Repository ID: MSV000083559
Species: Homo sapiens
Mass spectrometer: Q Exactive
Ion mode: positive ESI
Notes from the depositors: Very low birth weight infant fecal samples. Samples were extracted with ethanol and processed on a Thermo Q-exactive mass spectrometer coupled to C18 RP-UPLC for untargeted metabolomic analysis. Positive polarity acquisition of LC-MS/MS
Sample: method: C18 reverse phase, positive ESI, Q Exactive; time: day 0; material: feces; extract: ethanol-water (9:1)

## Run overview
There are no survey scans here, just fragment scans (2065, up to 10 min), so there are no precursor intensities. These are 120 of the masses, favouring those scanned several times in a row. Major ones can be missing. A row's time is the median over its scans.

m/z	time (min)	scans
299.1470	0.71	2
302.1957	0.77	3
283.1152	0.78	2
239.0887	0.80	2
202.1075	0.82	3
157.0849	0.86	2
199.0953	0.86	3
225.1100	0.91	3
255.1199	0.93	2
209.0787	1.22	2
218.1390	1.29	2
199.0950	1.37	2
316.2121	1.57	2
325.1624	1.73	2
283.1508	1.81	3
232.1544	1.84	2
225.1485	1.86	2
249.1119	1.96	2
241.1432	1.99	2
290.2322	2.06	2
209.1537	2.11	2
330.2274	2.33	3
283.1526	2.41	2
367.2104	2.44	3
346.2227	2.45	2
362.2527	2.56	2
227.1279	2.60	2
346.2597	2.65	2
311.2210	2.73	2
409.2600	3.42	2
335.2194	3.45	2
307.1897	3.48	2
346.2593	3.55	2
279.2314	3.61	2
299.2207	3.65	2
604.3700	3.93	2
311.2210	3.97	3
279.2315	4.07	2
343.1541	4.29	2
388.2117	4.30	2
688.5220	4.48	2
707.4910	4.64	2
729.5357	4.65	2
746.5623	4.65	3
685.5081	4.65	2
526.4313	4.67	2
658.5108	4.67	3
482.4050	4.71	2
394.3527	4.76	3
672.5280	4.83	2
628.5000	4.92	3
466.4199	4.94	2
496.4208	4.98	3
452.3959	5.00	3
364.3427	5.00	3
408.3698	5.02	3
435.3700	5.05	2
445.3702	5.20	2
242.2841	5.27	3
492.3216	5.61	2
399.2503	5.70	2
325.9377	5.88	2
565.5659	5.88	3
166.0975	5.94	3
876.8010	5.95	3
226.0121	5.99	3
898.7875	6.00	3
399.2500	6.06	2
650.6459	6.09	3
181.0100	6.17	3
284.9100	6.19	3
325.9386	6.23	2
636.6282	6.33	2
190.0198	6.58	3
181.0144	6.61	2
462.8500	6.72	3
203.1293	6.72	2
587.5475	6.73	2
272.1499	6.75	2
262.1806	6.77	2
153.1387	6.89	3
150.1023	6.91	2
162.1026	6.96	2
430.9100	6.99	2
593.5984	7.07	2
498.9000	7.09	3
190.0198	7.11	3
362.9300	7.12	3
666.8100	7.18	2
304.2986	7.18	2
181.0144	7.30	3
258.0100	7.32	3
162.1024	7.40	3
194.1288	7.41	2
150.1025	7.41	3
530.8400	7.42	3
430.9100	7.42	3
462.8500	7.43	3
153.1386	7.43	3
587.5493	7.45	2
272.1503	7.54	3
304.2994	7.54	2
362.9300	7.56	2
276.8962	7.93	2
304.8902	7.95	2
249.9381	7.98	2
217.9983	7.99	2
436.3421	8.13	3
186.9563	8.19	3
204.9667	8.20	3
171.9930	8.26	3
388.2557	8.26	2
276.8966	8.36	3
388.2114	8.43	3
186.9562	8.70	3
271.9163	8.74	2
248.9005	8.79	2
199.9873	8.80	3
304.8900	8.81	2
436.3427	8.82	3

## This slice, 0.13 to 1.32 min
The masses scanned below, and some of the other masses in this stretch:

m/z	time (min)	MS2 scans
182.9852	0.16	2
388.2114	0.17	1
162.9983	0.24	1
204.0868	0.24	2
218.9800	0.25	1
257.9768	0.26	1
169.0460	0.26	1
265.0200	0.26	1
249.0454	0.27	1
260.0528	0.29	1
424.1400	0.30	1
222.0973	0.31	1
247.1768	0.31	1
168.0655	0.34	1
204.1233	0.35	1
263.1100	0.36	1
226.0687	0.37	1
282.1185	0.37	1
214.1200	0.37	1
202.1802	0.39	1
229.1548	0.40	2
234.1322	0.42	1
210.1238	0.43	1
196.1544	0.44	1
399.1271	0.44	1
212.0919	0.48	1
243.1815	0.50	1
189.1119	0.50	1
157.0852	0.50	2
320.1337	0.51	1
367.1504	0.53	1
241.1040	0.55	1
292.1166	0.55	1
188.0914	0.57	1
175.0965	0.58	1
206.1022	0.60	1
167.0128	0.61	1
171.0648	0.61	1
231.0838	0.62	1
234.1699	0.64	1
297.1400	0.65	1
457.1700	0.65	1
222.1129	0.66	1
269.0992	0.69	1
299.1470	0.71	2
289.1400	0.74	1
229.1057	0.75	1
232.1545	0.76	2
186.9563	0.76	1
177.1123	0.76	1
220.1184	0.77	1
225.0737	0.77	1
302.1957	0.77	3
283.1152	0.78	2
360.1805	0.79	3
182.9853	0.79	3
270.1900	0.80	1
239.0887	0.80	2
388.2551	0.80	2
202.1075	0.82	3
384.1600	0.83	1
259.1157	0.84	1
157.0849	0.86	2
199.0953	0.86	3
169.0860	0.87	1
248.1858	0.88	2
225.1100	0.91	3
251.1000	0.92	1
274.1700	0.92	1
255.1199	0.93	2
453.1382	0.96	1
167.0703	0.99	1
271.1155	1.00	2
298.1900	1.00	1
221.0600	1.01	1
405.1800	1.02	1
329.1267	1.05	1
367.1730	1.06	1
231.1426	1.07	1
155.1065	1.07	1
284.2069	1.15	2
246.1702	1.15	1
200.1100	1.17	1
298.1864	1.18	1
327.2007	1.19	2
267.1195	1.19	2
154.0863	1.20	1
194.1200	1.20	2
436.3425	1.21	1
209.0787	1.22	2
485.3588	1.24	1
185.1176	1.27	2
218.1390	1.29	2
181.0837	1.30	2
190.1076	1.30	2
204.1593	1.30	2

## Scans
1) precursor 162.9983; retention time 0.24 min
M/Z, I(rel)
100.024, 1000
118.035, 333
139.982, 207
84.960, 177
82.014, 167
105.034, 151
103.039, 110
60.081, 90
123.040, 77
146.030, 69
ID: Likely inorganic or metal-containing ion. A better scan would help confirm this.

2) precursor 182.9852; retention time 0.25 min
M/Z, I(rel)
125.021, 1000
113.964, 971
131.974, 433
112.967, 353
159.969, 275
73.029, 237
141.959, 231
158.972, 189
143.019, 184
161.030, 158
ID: Probably not a sample metabolite as such: iron adduct ion, FeC5H7N2O2+.

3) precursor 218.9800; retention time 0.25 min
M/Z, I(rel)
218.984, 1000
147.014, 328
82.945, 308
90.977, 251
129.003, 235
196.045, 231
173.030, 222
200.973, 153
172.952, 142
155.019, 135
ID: Likely inorganic or metal-containing ion. A better scan would help confirm this.

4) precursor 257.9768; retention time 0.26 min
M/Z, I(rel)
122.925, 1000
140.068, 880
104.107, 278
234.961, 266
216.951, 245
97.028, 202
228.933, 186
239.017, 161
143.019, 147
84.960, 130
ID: Likely inorganic or metal-containing ion. A better scan would help confirm this.

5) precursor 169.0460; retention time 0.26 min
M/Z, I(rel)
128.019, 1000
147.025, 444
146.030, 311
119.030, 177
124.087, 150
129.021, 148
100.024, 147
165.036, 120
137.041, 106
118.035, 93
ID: Probably not a sample metabolite as such: magnesium adduct ion, MgC5H9N2O3+.

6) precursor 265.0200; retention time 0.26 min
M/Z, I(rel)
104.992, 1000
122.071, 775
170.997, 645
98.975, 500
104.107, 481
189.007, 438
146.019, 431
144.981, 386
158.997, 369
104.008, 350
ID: Probably not a sample metabolite as such: calcium adduct ion, CaC11H13O3S+.

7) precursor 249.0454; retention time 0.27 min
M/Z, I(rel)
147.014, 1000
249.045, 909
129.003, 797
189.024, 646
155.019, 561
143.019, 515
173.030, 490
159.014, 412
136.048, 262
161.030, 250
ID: Mass differences fit C2H4O2 to 189.024. Formula: undetermined. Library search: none.

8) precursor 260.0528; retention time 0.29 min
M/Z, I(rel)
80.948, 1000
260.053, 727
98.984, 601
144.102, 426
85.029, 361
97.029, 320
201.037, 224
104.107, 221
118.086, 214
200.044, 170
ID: Best ion formula, uncertain: C6H15NO8P+. A better scan would help confirm this.

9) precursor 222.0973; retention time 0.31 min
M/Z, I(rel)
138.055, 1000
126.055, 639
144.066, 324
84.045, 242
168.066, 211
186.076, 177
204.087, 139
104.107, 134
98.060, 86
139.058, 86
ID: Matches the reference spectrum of N-acetylglucosamine. Formula C8H15NO6, ion [M+H]+, structure CC(=O)NC1C(O)OC(CO)C(O)C1O. Could also be N-Acetyl-D-Mannosamine (CC(O)=NC(C=O)C(O)C(O)C(O)CO). (Organooxygen compounds)

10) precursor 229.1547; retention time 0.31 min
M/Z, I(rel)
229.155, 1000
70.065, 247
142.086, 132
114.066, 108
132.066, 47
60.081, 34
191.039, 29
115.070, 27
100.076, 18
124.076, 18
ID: Ion C11H21N2O3+, likely [M+H]+ of C11H20N2O3; structure open.

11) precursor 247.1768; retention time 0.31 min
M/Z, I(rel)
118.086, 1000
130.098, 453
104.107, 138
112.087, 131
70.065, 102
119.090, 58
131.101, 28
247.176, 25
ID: Low-mass fragments fit 118.086 C5H12NO2+, 104.107 C5H14NO+, 70.065 C4H8N+. Ranked ion formulas (unconfirmed): C10H23N4O3+, score 0.57. If right, neutral C10H22N4O3, [M+H]+. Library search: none.

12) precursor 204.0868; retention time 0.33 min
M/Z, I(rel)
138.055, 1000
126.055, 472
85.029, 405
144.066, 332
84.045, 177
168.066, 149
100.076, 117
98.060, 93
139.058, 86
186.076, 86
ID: Mass differences fit 2 H2O to 168.066, C2H4O2 to 144.066. Tentatively N-acetylglucosamine, CC(=O)NC1C(O)OC(CO)C(O)C1O (C8H15NO6, [M+H-H2O]+). Likely class: Organooxygen compounds.
Structure candidates, most likely first:
0.56 N-acetylglucosamine, CC(=O)NC1C(O)OC(CO)C(O)C1O as [M+H-H2O]+
0.09 N-Acetyl-glucopyranosylamine, CC(=O)NC1OC(CO)C(O)C(O)C1O as [M+H-H2O]+
0.03 CC1=NC2C(O1)OC(CO)C(O)C2O as [M+H]+
0.32 other

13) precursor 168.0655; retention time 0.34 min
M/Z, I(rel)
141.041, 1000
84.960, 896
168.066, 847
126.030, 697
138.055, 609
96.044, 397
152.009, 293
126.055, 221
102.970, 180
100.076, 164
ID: Mass differences fit CH2O to 138.055, C2H2O to 126.055. Assigned ions: 138.055 C7H8NO2+, 126.055 C6H8NO2+, 96.044 C5H6NO+. Best ion formula, uncertain: C8H10NO3+. Possibly formed in the source.

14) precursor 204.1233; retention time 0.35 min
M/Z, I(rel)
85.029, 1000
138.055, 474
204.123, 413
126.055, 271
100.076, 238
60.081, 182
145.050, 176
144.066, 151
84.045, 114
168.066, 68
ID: Mass differences fit C3H9N to 145.050. Assigned ions: 145.050 C6H9O4+, 138.055 C7H8NO2+, 126.055 C6H8NO2+, 100.076 C5H10NO+, 85.029 C4H5O2+, 60.081 C3H10N+. Tentatively Acetylcarnitine, CC(=O)OC(CC(=O)O)C[N+](C)(C)C or a related isomer (C9H18NO4, [M]+). Likely class: Fatty Acyls.

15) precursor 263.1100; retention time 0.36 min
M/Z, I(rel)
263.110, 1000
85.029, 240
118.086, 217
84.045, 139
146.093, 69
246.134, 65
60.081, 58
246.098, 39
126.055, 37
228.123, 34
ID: Low-mass fragments fit 118.086 C5H12NO2+, 85.029 C4H5O2+, 84.045 C4H6NO+, 60.081 C3H10N+. Formula: undetermined. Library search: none.

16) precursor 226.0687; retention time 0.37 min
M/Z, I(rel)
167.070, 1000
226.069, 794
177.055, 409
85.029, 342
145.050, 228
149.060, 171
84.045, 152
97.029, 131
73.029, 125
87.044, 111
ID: Best ion formula, uncertain: C8H13NNaO5+. A better scan would help confirm this.

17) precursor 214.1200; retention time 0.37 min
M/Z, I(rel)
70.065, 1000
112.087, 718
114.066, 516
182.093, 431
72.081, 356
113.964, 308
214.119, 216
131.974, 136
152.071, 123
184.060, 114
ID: Ion C9H16N3O3+, likely [M+H]+ of C9H15N3O3; structure open.

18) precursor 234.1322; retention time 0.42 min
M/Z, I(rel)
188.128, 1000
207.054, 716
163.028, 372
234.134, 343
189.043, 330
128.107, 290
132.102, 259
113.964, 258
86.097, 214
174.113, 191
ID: Assigned product ions: 188.128 C9H18NO3+, 132.102 C6H14NO2+, 128.107 C7H14NO+, 86.097 C5H12N+. Ion C10H20NO5+, likely [M+H]+ of C10H19NO5; structure open.

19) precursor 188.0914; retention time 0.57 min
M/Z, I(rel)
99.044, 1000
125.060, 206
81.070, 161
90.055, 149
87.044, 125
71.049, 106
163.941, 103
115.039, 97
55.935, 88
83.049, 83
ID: Fragments: 125.060 C7H9O2+, 99.044 C5H7O2+, 90.055 C3H8NO2+, 87.044 C4H7O2+, 81.070 C6H9+, 71.049 C4H7O+. Tentatively 2-(4-oxopentanoylamino)propanoic acid, CC(=O)CCC(=O)NC(C)C(=O)O (C8H13NO4, [M+H]+).
Structure candidates for C8H13NO4 [M+H]+, most likely first:
0.60 2-(4-oxopentanoylamino)propanoic acid, CC(=O)CCC(=O)NC(C)C(=O)O
0.40 other

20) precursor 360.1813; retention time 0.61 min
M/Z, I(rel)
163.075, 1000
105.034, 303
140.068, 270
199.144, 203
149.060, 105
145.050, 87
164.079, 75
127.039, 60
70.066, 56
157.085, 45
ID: [M+NH4]+ of C20H22O5; probably Di(propylene glycol) dibenzoate, CC(COCC(C)OC(=O)c1ccccc1)OC(=O)c1ccccc1 or a near isomer. Likely class: Benzene and substituted derivatives.
Structure candidates for C20H22O5 [M+NH4]+, most likely first:
0.28 Di(propylene glycol) dibenzoate, CC(COCC(C)OC(=O)c1ccccc1)OC(=O)c1ccccc1
0.12 2-(2-benzoyloxypropoxy)propyl benzoate, CC(COC(=O)c1ccccc1)OCC(C)OC(=O)c1ccccc1
0.06 2-(1-benzoyloxypropan-2-yloxy)propyl benzoate, CC(COC(=O)c1ccccc1)OC(C)COC(=O)c1ccccc1
0.04 3-(3-benzoyloxypropoxy)propyl benzoate, O=C(OCCCOCCCOC(=O)c1ccccc1)c1ccccc1
0.50 other

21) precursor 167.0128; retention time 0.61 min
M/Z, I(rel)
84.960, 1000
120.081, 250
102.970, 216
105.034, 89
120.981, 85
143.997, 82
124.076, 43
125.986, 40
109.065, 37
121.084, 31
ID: Probably not a sample metabolite as such: calcium adduct ion, CaC5H7N2O2+.

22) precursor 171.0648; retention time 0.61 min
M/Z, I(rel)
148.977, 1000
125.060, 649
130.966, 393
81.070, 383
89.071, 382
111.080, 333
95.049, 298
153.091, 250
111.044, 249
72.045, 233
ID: Appears at about the same time as scan 19, and the two masses fit one molecule, C8H13NO4, as [M+H]+ there and [M+H-NH3]+ here. So this ion is probably C8H11O4+.

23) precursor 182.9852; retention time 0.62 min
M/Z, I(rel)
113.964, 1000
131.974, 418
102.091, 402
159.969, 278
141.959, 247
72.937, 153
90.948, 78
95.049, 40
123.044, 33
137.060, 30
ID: Likely inorganic or metal-containing ion.

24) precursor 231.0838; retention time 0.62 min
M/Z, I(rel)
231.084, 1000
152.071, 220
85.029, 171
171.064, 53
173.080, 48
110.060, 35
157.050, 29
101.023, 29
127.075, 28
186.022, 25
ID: Mass differences fit C2H4O2 to 171.064. Ion C8H16NaO6+, likely [M+Na]+ of C8H16O6; structure open. A better scan would help confirm this.

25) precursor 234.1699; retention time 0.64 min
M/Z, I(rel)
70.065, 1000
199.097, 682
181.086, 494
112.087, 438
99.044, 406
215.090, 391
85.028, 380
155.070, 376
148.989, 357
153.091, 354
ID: Best ion formula, uncertain: C11H24NO4+. A better scan would help confirm this.

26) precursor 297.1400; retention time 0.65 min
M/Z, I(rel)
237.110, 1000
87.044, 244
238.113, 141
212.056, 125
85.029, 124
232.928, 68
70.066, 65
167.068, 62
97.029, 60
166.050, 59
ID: Low-mass fragments fit 87.044 C4H7O2+, 85.029 C4H5O2+, 70.066 C4H8N+. Formula: undetermined. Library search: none.

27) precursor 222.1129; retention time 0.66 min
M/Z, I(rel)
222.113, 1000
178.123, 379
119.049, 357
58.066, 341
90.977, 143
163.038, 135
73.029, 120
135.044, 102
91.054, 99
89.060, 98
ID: Mass differences fit CO2 to 178.123, C3H9N to 163.038. Best ion formula, uncertain: C12H16NO3+.

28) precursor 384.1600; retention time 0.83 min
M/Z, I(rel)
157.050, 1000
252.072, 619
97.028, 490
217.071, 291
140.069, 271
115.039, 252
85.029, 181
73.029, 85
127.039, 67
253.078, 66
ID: Low-mass fragments fit 115.039 C5H7O3+, 85.029 C4H5O2+, 73.029 C3H5O2+. Formula: undetermined. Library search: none.

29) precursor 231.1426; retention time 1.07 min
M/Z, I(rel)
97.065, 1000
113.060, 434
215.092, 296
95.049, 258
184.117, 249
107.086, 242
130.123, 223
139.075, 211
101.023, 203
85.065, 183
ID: Best ion formula, uncertain: C11H20NO4+. What was isolated is the M+1 isotope of that ion.

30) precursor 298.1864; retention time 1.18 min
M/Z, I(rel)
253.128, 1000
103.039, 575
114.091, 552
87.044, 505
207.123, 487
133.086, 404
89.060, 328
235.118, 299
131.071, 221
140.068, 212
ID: Mass differences fit C2H7N to 253.128, C3H9NO2 to 207.123. The ion is C12H28NO7+. A better scan would help confirm this.

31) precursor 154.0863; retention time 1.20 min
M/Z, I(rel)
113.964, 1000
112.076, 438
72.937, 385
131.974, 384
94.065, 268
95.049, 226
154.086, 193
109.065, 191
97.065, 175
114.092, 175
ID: Mass differences fit C2H2O to 112.076, CH3NO to 109.065, C2H4O2 to 94.065. Fragment formulas: 112.076 C6H10NO+, 109.065 C7H9O+, 95.049 C6H7O+, 94.065 C6H8N+. Best ion formula, uncertain: C8H12NO2+.

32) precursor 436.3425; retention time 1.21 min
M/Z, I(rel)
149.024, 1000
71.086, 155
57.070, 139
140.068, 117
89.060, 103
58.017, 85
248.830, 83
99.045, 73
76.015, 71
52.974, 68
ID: Assigned product ions: 149.024 C8H5O3+, 99.045 C5H7O2+, 71.086 C5H11+, 57.070 C4H9+. [M+NH4]+ of C26H42O4; probably Diisononyl phthalate, CC(C)CCCCCCOC(=O)c1ccccc1C(=O)OCCCCCCC(C)C or a near isomer. Likely class: Benzene and substituted derivatives.
Structure candidates for C26H42O4 [M+NH4]+, most likely first:
0.41 Diisononyl phthalate, CC(C)CCCCCCOC(=O)c1ccccc1C(=O)OCCCCCCC(C)C
0.06 Bis(3,5,5-trimethylhexyl) phthalate, CC(CCOC(=O)c1ccccc1C(=O)OCCC(C)CC(C)(C)C)CC(C)(C)C
0.04 Dinonyl phthalate, CCCCCCCCCOC(=O)c1ccccc1C(=O)OCCCCCCCCC
0.49 other

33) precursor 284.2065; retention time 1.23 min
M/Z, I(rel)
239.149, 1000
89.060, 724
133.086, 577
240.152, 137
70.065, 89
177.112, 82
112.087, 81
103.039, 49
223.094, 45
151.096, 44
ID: Mass differences fit C2H7N to 239.149. Assigned product ions: 239.149 C10H23O6+, 151.096 C6H15O4+, 133.086 C6H13O3+, 103.039 C4H7O3+, 89.060 C4H9O2+. Tentatively 3,6,9,12,15-Pentaoxaheptadecan-1-ol, CCOCCOCCOCCOCCOCCO (C12H26O6, [M+NH4]+). Likely class: Organooxygen compounds.
Structure candidates for C12H26O6 [M+NH4]+, most likely first:
0.54 3,6,9,12,15-Pentaoxaheptadecan-1-ol, CCOCCOCCOCCOCCOCCO
0.46 other

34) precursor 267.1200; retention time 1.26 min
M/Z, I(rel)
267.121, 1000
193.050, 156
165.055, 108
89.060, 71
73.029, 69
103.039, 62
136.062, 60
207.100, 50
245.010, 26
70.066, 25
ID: Mass differences fit C2H4O2 to 207.100. Low-mass fragments fit 103.039 C4H7O3+, 89.060 C4H9O2+, 73.029 C3H5O2+, 70.066 C4H8N+. Formula: undetermined. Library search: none.

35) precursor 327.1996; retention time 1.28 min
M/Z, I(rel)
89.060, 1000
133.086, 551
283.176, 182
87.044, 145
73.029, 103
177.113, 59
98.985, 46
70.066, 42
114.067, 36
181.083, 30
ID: Tentatively heptaethylene glycol, OCCOCCOCCOCCOCCOCCOCCO (C14H30O8, [M+H]+). Likely class: Organooxygen compounds.
Structure candidates for C14H30O8 [M+H]+, most likely first:
0.59 heptaethylene glycol, OCCOCCOCCOCCOCCOCCOCCO
0.41 other

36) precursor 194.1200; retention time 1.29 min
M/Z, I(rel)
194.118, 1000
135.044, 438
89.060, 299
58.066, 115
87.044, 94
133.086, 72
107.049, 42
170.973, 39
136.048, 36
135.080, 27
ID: Ion C11H16NO2+, likely [M+H]+ of C11H15NO2; structure open.

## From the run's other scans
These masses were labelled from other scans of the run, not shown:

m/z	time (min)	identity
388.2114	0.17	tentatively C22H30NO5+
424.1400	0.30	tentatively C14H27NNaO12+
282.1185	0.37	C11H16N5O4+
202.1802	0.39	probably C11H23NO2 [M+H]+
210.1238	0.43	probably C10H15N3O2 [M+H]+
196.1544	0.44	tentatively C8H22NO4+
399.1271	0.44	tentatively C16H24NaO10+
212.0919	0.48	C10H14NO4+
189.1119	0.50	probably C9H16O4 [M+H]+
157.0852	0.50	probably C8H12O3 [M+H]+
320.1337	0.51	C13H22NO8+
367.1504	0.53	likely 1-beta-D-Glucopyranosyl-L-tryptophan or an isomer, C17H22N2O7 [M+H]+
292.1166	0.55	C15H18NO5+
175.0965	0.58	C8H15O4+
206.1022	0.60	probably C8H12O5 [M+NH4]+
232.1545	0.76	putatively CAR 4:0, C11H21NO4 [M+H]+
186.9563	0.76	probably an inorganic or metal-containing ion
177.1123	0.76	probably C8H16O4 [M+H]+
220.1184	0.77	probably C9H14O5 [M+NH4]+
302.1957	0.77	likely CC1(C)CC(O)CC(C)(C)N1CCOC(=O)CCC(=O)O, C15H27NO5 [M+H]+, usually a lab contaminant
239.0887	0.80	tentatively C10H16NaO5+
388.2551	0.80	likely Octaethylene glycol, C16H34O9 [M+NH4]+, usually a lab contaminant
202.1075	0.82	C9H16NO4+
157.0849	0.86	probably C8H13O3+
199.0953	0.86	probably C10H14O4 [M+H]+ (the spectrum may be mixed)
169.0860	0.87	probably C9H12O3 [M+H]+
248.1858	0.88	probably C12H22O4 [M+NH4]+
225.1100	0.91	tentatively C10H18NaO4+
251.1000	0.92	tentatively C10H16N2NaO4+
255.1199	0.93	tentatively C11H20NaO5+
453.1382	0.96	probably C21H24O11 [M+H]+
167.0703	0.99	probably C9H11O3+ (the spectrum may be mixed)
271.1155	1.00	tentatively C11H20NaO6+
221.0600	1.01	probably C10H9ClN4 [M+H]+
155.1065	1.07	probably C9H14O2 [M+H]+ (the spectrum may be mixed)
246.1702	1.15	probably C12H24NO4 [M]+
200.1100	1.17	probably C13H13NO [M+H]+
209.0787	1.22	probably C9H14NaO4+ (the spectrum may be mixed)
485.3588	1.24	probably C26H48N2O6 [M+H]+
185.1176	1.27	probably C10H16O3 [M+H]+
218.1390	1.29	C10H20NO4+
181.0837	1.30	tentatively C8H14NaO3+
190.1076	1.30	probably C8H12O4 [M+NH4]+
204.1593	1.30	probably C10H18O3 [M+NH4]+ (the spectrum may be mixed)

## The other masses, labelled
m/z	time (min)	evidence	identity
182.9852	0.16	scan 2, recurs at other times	probably an iron adduct ion (perhaps background, or a peak's tail)
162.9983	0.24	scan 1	probably an inorganic or metal-containing ion
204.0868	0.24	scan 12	tentatively N-acetylglucosamine, C8H15NO6 [M+H-H2O]+
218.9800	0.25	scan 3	probably an inorganic or metal-containing ion
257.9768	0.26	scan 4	probably an inorganic or metal-containing ion
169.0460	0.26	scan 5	probably a magnesium adduct ion
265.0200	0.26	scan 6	probably a calcium adduct ion
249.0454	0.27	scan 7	no label
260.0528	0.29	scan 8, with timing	tentatively C6H15NO8P+, though it may just be [M+K]+ of the molecule that gives 222.0973 (putatively N-acetylglucosamine or an isomer)
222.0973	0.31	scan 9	putatively N-acetylglucosamine or an isomer, C8H15NO6 [M+H]+
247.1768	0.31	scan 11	no label
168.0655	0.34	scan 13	tentatively C8H10NO3+
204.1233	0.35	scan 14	tentatively Acetylcarnitine or an isomer, C9H18NO4 [M]+
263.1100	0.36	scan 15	no label
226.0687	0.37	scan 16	tentatively C8H13NNaO5+
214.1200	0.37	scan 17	probably C9H15N3O3 [M+H]+
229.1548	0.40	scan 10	probably C11H20N2O3 [M+H]+
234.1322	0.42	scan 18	probably C10H19NO5 [M+H]+
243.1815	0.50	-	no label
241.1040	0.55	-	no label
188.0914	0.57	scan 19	tentatively 2-(4-oxopentanoylamino)propanoic acid, C8H13NO4 [M+H]+
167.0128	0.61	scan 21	probably a calcium adduct ion
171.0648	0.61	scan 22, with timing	probably [M+H-NH3]+ of the molecule that gives 188.0914 (tentatively 2-(4-oxopentanoylamino)propanoic acid)
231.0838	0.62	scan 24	probably C8H16O6 [M+Na]+
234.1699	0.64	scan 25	tentatively C11H24NO4+
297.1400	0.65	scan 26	no label
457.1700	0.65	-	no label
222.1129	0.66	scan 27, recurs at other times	tentatively C12H16NO3+ (perhaps background, or a peak's tail)
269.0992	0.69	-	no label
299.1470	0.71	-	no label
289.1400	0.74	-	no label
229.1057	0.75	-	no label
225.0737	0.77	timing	probably [M+Na]+ of the molecule that gives 220.1184 (C9H14O5)
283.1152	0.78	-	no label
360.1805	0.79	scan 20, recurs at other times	likely Di(propylene glycol) dibenzoate or an isomer, C20H22O5 [M+NH4]+, usually a lab contaminant (perhaps background, or a peak's tail)
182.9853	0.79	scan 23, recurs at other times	probably an inorganic or metal-containing ion (perhaps background, or a peak's tail)
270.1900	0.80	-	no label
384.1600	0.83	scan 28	no label
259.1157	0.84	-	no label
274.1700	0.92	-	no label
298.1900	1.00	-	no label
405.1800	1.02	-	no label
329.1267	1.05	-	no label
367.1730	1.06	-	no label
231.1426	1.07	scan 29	perhaps an isotope peak of C11H20NO4+
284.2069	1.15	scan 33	tentatively 3,6,9,12,15-Pentaoxaheptadecan-1-ol, C12H26O6 [M+NH4]+, usually a lab contaminant
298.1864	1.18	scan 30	probably C12H28NO7+
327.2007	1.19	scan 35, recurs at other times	tentatively heptaethylene glycol, C14H30O8 [M+H]+, usually a lab contaminant (perhaps background, or a peak's tail)
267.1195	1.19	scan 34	no label
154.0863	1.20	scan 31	tentatively C8H12NO2+
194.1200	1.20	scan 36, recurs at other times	probably C11H15NO2 [M+H]+ (perhaps background, or a peak's tail)
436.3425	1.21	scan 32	likely Diisononyl phthalate or an isomer, C26H42O4 [M+NH4]+, usually a lab contaminant

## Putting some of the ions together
- At 0.57 min, 2 masses probably come from one molecule, tentatively 2-(4-oxopentanoylamino)propanoic acid (C8H13NO4): 188.0914 [M+H]+ and 171.0648 [M+H-NH3]+.
- At 0.77 min, 2 masses probably come from one molecule, C9H14O5: 220.1184 [M+NH4]+ and 225.0737 [M+Na]+.